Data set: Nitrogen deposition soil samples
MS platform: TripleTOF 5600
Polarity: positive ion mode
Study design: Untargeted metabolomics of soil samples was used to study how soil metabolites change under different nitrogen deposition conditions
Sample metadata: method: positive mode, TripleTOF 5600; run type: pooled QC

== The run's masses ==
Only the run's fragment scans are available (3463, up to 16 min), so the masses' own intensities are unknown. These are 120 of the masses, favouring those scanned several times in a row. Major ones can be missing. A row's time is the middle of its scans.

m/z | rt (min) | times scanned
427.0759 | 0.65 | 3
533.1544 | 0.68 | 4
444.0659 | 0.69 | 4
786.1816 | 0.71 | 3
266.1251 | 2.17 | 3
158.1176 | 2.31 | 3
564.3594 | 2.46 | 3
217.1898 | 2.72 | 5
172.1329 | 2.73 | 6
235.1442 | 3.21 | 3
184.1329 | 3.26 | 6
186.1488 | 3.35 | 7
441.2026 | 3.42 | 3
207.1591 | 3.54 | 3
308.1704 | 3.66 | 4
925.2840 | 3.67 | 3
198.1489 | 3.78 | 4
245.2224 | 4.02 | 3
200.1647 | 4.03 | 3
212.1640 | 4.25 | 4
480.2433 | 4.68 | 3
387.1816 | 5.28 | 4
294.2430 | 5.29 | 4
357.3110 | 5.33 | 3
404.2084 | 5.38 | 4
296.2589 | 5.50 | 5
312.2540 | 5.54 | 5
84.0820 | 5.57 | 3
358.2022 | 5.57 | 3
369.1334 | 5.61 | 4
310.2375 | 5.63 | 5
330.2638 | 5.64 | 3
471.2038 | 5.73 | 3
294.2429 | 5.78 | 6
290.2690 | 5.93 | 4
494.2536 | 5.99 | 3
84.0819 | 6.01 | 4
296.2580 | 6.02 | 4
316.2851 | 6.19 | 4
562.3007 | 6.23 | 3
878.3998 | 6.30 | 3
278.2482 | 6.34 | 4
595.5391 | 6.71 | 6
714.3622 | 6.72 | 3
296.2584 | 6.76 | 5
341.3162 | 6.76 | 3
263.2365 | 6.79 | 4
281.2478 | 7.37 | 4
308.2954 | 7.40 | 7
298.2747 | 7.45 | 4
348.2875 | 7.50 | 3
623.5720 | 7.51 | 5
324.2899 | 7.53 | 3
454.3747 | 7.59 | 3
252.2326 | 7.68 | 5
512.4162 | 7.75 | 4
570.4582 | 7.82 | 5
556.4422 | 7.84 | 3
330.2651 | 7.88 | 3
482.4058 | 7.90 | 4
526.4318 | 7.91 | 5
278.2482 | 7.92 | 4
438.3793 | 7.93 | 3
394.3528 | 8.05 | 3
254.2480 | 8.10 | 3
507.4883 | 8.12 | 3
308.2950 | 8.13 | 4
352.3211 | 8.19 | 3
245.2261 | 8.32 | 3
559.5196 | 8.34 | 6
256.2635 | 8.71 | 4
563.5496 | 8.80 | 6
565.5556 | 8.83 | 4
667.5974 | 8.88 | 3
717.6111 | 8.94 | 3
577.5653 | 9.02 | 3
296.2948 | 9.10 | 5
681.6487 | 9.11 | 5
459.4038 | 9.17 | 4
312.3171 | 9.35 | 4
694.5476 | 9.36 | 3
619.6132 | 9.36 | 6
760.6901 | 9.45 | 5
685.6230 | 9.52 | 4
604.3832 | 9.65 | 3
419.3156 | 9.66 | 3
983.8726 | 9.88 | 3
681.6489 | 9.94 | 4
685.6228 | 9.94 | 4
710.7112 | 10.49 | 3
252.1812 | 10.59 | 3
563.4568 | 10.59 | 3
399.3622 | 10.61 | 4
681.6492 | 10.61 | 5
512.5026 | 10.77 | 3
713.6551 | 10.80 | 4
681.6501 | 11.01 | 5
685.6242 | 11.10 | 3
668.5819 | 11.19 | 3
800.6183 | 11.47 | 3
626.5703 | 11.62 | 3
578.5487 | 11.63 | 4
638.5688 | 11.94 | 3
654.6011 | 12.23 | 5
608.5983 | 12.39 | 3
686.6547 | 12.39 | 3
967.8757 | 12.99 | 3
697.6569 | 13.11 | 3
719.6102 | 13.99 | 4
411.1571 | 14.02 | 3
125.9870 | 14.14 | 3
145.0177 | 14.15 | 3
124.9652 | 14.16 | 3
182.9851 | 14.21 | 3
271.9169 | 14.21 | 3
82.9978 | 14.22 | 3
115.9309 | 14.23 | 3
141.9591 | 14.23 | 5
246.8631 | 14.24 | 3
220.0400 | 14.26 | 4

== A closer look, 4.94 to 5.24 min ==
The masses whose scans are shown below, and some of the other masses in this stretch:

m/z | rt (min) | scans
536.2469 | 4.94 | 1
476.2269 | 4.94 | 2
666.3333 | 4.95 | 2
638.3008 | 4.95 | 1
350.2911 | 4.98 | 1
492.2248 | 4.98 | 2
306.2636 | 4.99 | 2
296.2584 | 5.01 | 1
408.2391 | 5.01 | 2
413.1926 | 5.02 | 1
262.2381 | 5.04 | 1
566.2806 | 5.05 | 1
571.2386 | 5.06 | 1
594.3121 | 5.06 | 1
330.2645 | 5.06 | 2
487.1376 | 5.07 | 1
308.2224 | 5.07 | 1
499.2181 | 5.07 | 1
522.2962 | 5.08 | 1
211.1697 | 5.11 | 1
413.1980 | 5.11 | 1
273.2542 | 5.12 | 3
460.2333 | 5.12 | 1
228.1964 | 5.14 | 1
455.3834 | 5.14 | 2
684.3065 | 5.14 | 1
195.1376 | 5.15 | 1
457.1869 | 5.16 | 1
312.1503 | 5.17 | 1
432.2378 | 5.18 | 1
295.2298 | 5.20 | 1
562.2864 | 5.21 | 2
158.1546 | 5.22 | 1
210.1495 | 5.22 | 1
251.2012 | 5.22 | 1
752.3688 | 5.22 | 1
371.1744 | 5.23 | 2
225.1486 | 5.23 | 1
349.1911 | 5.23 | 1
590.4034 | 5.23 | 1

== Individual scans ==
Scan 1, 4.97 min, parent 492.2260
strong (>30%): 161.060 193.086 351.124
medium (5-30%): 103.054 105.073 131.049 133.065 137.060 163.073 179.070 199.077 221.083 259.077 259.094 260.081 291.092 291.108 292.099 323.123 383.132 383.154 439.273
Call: Composition C25H34NO9+; not identified further.
Peak formulas, by exact mass:
- 383.132: C18H23O9+
- 291.108: C12H19O8+
- 259.077: C18H11O2+
- 221.083: C12H13O4+
- 193.086: C11H13O3+
- 179.070: C10H11O3+
- 161.060: C10H9O2+
- 137.060: C8H9O2+
- 133.065: C9H9O+
- 131.049: C9H7O+
- 103.054: C8H7+

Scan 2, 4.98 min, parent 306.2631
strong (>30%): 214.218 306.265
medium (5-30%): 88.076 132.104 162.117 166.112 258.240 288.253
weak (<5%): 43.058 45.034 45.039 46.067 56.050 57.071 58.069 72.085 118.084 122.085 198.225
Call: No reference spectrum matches. No confident formula. Neutral losses: H2O to 288.253. Fragments with one fitting formula: 88.076 C4H10NO+.

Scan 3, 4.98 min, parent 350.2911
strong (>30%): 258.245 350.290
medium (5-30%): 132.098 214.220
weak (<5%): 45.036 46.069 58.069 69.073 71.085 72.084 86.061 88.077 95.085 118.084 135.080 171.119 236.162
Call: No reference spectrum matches. Formula candidates: C18H40NO5+ 0.25. Fragments with one fitting formula: 88.077 C4H10NO+, 86.061 C4H8NO+.

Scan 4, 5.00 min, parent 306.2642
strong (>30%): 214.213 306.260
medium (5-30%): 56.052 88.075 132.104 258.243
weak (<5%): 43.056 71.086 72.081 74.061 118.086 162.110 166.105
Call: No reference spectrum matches. No confident formula. Fragments with one fitting formula: 118.086 C5H12NO2+, 88.075 C4H10NO+, 72.081 C4H10N+, 71.086 C5H11+.

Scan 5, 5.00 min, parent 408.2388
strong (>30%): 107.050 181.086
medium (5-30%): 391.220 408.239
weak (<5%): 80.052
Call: Tentative composition C22H34NO6+.
Peak formulas, by exact mass:
- 408.239: precursor
- 181.086: C10H13O3+
- 107.050: C7H7O+

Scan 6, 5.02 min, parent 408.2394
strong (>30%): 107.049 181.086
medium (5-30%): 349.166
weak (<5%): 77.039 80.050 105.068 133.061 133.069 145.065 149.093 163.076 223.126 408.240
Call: Tentative composition C22H34NO6+.
Peak formulas, by exact mass:
- 408.240: precursor
- 349.166: C19H25O6+ (C3H9N lost)
- 181.086: C10H13O3+
- 107.049: C7H7O+

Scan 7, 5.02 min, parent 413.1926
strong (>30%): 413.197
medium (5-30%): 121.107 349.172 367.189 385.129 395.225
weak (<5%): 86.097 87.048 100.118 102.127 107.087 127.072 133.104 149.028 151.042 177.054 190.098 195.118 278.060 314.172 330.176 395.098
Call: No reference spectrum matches. No confident formula. Neutral losses: CH2O2 to 367.189. Fragments with one fitting formula: 107.087 C8H11+, 102.127 C6H16N+, 86.097 C5H12N+.

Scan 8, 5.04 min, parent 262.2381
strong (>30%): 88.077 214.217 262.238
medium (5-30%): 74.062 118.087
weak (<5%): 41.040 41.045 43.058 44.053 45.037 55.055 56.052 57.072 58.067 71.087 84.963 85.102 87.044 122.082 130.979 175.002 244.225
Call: Tentatively N,N-bis(2-hydroxyethyl)decan-1-amine oxide, CCCCCCCCCC[N+]([O-])(CCO)CCO or a related isomer (C14H31NO3, [M+H]+).
Peak formulas, by exact mass:
- 262.238: precursor
- 214.217: C13H28NO+ (CH4O2 lost)
- 122.082: C4H12NO3+
- 118.087: C5H12NO2+
- 88.077: C4H10NO+

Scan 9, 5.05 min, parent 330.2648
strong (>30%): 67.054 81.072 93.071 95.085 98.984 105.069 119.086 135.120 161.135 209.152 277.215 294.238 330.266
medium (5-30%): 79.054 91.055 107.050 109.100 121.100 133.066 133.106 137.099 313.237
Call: Tentative composition C18H36NO4+. A better scan would help confirm this.
Peak formulas, by exact mass:
- 330.266: precursor
- 313.237: C18H33O4+ (NH3 lost)
- 277.215: C18H29O2+ (2 H2O + NH3 lost)
- 133.066: C9H9O+
- 121.100: C9H13+
- 119.086: C9H11+
- 109.100: C8H13+
- 107.050: C7H7O+
- 105.069: C8H9+
- 95.085: C7H11+
- 93.071: C7H9+
- 91.055: C7H7+
- 79.054: C6H7+
- 67.054: C5H7+

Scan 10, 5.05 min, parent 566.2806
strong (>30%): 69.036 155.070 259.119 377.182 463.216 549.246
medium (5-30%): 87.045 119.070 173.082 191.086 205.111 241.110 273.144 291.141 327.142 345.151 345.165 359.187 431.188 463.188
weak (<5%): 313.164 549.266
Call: C25H44NO13+; most likely C25H40O13 as [M+NH4]+. No structure assigned.
Peak formulas, by exact mass:
- 463.216: C21H35O11+
- 431.188: C20H31O10+
- 377.182: C17H29O9+
- 327.142: C16H23O7+
- 313.164: C16H25O6+
- 291.141: C20H19O2+
- 259.119: C12H19O6+
- 191.086: C15H11+
- 173.082: C8H13O4+
- 155.070: C8H11O3+
- 119.070: C5H11O3+
- 87.045: C4H7O2+
Candidates for C25H40O13 [M+NH4]+, with the chance of each:
- COC(=O)CC(C)OC(=O)CC(C)OC(=O)CC(C)OC(=O)CC(C)OC(=O)CC(C)OC(=O)CC(C)O (in silico) (19%)
- none of these (81%)

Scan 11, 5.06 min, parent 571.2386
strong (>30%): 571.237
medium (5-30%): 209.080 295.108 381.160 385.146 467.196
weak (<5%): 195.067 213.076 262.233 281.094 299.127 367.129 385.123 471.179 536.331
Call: Comes out with scan 10, and together they fit one molecule, C25H40O13, as [M+NH4]+ there and [M+Na]+ here. The ion is then C25H40NaO13+.

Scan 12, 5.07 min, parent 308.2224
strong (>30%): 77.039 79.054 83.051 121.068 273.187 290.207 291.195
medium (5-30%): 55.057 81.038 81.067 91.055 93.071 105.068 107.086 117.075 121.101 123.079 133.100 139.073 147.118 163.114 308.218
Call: Composition C18H30NO3+; not identified further.
Peak formulas, by exact mass:
- 291.195: C18H27O3+ (NH3 lost)
- 273.187: C18H25O2+ (H2O + NH3 lost)
- 147.118: C11H15+
- 133.100: C10H13+
- 123.079: C8H11O+
- 121.101: C9H13+
- 107.086: C8H11+
- 93.071: C7H9+
- 91.055: C7H7+
- 79.054: C6H7+
- 77.039: C6H5+

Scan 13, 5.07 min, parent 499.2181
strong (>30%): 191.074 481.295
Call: Tentative composition C22H36NaO11+. Another ion of the same compound would help confirm this.

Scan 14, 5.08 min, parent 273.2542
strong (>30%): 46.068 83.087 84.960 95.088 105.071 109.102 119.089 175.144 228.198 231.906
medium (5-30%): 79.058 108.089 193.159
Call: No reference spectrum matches. No confident formula. Neutral losses: C2H7N to 228.198. Fragments with one fitting formula: 109.102 C8H13+.

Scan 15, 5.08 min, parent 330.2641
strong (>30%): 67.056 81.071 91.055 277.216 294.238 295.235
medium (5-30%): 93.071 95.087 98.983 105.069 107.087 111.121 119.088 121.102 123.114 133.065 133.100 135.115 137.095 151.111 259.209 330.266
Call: Composition C18H36NO4+; not identified further.

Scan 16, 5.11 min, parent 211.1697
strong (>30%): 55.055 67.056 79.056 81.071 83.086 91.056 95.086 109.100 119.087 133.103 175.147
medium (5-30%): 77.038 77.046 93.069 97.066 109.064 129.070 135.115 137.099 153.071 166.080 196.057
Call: Composition C13H23O2+; not identified further.

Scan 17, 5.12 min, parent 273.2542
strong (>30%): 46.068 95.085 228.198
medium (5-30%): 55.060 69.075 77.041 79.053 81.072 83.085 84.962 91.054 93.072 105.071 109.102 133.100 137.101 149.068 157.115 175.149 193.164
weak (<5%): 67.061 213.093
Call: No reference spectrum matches. No confident formula. Neutral losses: C2H7N to 228.198. Fragments with one fitting formula: 109.102 C8H13+, 83.085 C6H11+.

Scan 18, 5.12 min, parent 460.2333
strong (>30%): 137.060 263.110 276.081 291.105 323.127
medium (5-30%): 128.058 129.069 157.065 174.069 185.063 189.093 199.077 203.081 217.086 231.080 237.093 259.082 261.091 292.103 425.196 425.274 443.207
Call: C25H34NO7+; most likely C25H30O7 as [M+NH4]+. No structure assigned.

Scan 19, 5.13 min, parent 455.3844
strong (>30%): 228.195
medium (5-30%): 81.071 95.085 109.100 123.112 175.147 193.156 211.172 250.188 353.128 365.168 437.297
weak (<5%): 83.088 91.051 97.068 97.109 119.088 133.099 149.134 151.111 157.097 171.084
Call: Possibly a dimer of the ion at 228.195. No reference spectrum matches. Formula candidates: C26H51N2O4+ 0.30. Fragments with one fitting formula: 81.071 C6H9+.

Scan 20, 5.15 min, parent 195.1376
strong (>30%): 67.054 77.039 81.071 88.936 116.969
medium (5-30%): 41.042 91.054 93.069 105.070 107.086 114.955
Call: C12H19O2+; most likely C12H18O2 as [M+H]+. No structure assigned.
Peak formulas, by exact mass:
- 107.086: C8H11+ (C4H8O2 lost)
- 105.070: C8H9+ (C4H10O2 lost)
- 93.069: C7H9+
- 91.054: C7H7+
- 81.071: C6H9+
- 77.039: C6H5+
- 67.054: C5H7+

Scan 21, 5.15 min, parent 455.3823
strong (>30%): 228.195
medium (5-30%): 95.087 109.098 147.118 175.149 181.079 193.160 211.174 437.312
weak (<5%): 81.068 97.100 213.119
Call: Possibly a dimer of the ion at 228.195. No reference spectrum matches. Formula candidates: C26H51N2O4+ 0.18.

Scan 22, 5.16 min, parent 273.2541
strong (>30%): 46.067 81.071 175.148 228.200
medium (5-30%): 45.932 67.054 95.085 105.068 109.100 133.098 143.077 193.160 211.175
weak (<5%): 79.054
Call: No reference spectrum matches. No confident formula. Fragments with one fitting formula: 95.085 C7H11+, 81.071 C6H9+.

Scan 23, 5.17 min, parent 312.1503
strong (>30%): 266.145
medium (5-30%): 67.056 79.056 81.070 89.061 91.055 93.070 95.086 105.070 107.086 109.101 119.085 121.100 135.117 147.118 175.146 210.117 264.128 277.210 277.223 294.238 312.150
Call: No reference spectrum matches. No confident formula. Neutral losses: CH2O2 to 266.145. Fragments with one fitting formula: 147.118 C11H15+, 107.086 C8H11+, 105.070 C8H9+, 95.086 C7H11+, 93.070 C7H9+, 91.055 C7H7+, 89.061 C4H9O2+, 81.070 C6H9+, 67.056 C5H7+.

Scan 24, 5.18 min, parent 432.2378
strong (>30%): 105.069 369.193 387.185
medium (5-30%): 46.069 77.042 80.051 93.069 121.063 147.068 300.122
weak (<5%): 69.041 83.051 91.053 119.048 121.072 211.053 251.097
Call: Tentative composition C24H34NO6+. A better scan would help confirm this.
Peak formulas, by exact mass:
- 300.122: C17H18NO4+
- 105.069: C8H9+
- 93.069: C7H9+

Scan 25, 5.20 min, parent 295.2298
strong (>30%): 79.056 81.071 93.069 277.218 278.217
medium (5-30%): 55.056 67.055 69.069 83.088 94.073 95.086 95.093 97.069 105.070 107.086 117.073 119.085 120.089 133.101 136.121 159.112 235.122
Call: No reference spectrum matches. No confident formula. Fragments with one fitting formula: 95.086 C7H11+, 81.071 C6H9+, 69.069 C5H9+, 67.055 C5H7+.

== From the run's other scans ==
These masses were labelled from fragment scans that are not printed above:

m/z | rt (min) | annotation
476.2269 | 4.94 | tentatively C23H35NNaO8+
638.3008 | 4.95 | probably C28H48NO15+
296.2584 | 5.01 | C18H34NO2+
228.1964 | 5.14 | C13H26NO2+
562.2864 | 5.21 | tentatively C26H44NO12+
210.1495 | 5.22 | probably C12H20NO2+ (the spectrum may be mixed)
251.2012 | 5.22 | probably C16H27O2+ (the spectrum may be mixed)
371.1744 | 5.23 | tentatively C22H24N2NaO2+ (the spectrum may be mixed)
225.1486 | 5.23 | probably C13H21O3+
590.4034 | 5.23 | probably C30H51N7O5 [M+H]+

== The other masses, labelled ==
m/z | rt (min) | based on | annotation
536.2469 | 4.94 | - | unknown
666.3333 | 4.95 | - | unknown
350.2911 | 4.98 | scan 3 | unknown
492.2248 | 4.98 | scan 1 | C25H34NO9+
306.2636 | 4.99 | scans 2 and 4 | unknown
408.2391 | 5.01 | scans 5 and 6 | tentatively C22H34NO6+
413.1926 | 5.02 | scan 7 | unknown
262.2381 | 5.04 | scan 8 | tentatively N,N-bis(2-hydroxyethyl)decan-1-amine oxide or an isomer, C14H31NO3 [M+H]+, usually a lab contaminant
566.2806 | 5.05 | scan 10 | probably C25H40O13 [M+NH4]+
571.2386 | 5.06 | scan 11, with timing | probably [M+Na]+ of the molecule that gives 566.2806 (C25H40O13)
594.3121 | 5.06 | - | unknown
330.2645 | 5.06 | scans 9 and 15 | tentatively C18H36NO4+
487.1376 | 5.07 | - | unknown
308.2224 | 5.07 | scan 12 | C18H30NO3+
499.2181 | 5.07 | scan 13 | tentatively C22H36NaO11+
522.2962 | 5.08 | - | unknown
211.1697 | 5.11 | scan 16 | probably C13H23O2+
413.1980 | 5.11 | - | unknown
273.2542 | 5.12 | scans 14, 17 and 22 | unknown
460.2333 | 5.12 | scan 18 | probably C25H30O7 [M+NH4]+
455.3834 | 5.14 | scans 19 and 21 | unknown
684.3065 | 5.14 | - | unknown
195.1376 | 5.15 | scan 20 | probably C12H18O2 [M+H]+
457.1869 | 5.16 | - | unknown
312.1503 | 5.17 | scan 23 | unknown
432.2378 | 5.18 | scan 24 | tentatively C24H34NO6+
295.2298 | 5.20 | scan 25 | unknown
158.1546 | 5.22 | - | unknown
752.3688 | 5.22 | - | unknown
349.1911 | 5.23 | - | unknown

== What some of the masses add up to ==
- At 5.05 min, 2 masses probably come from one molecule, C25H40O13: 566.2806 [M+NH4]+ and 571.2386 [M+Na]+.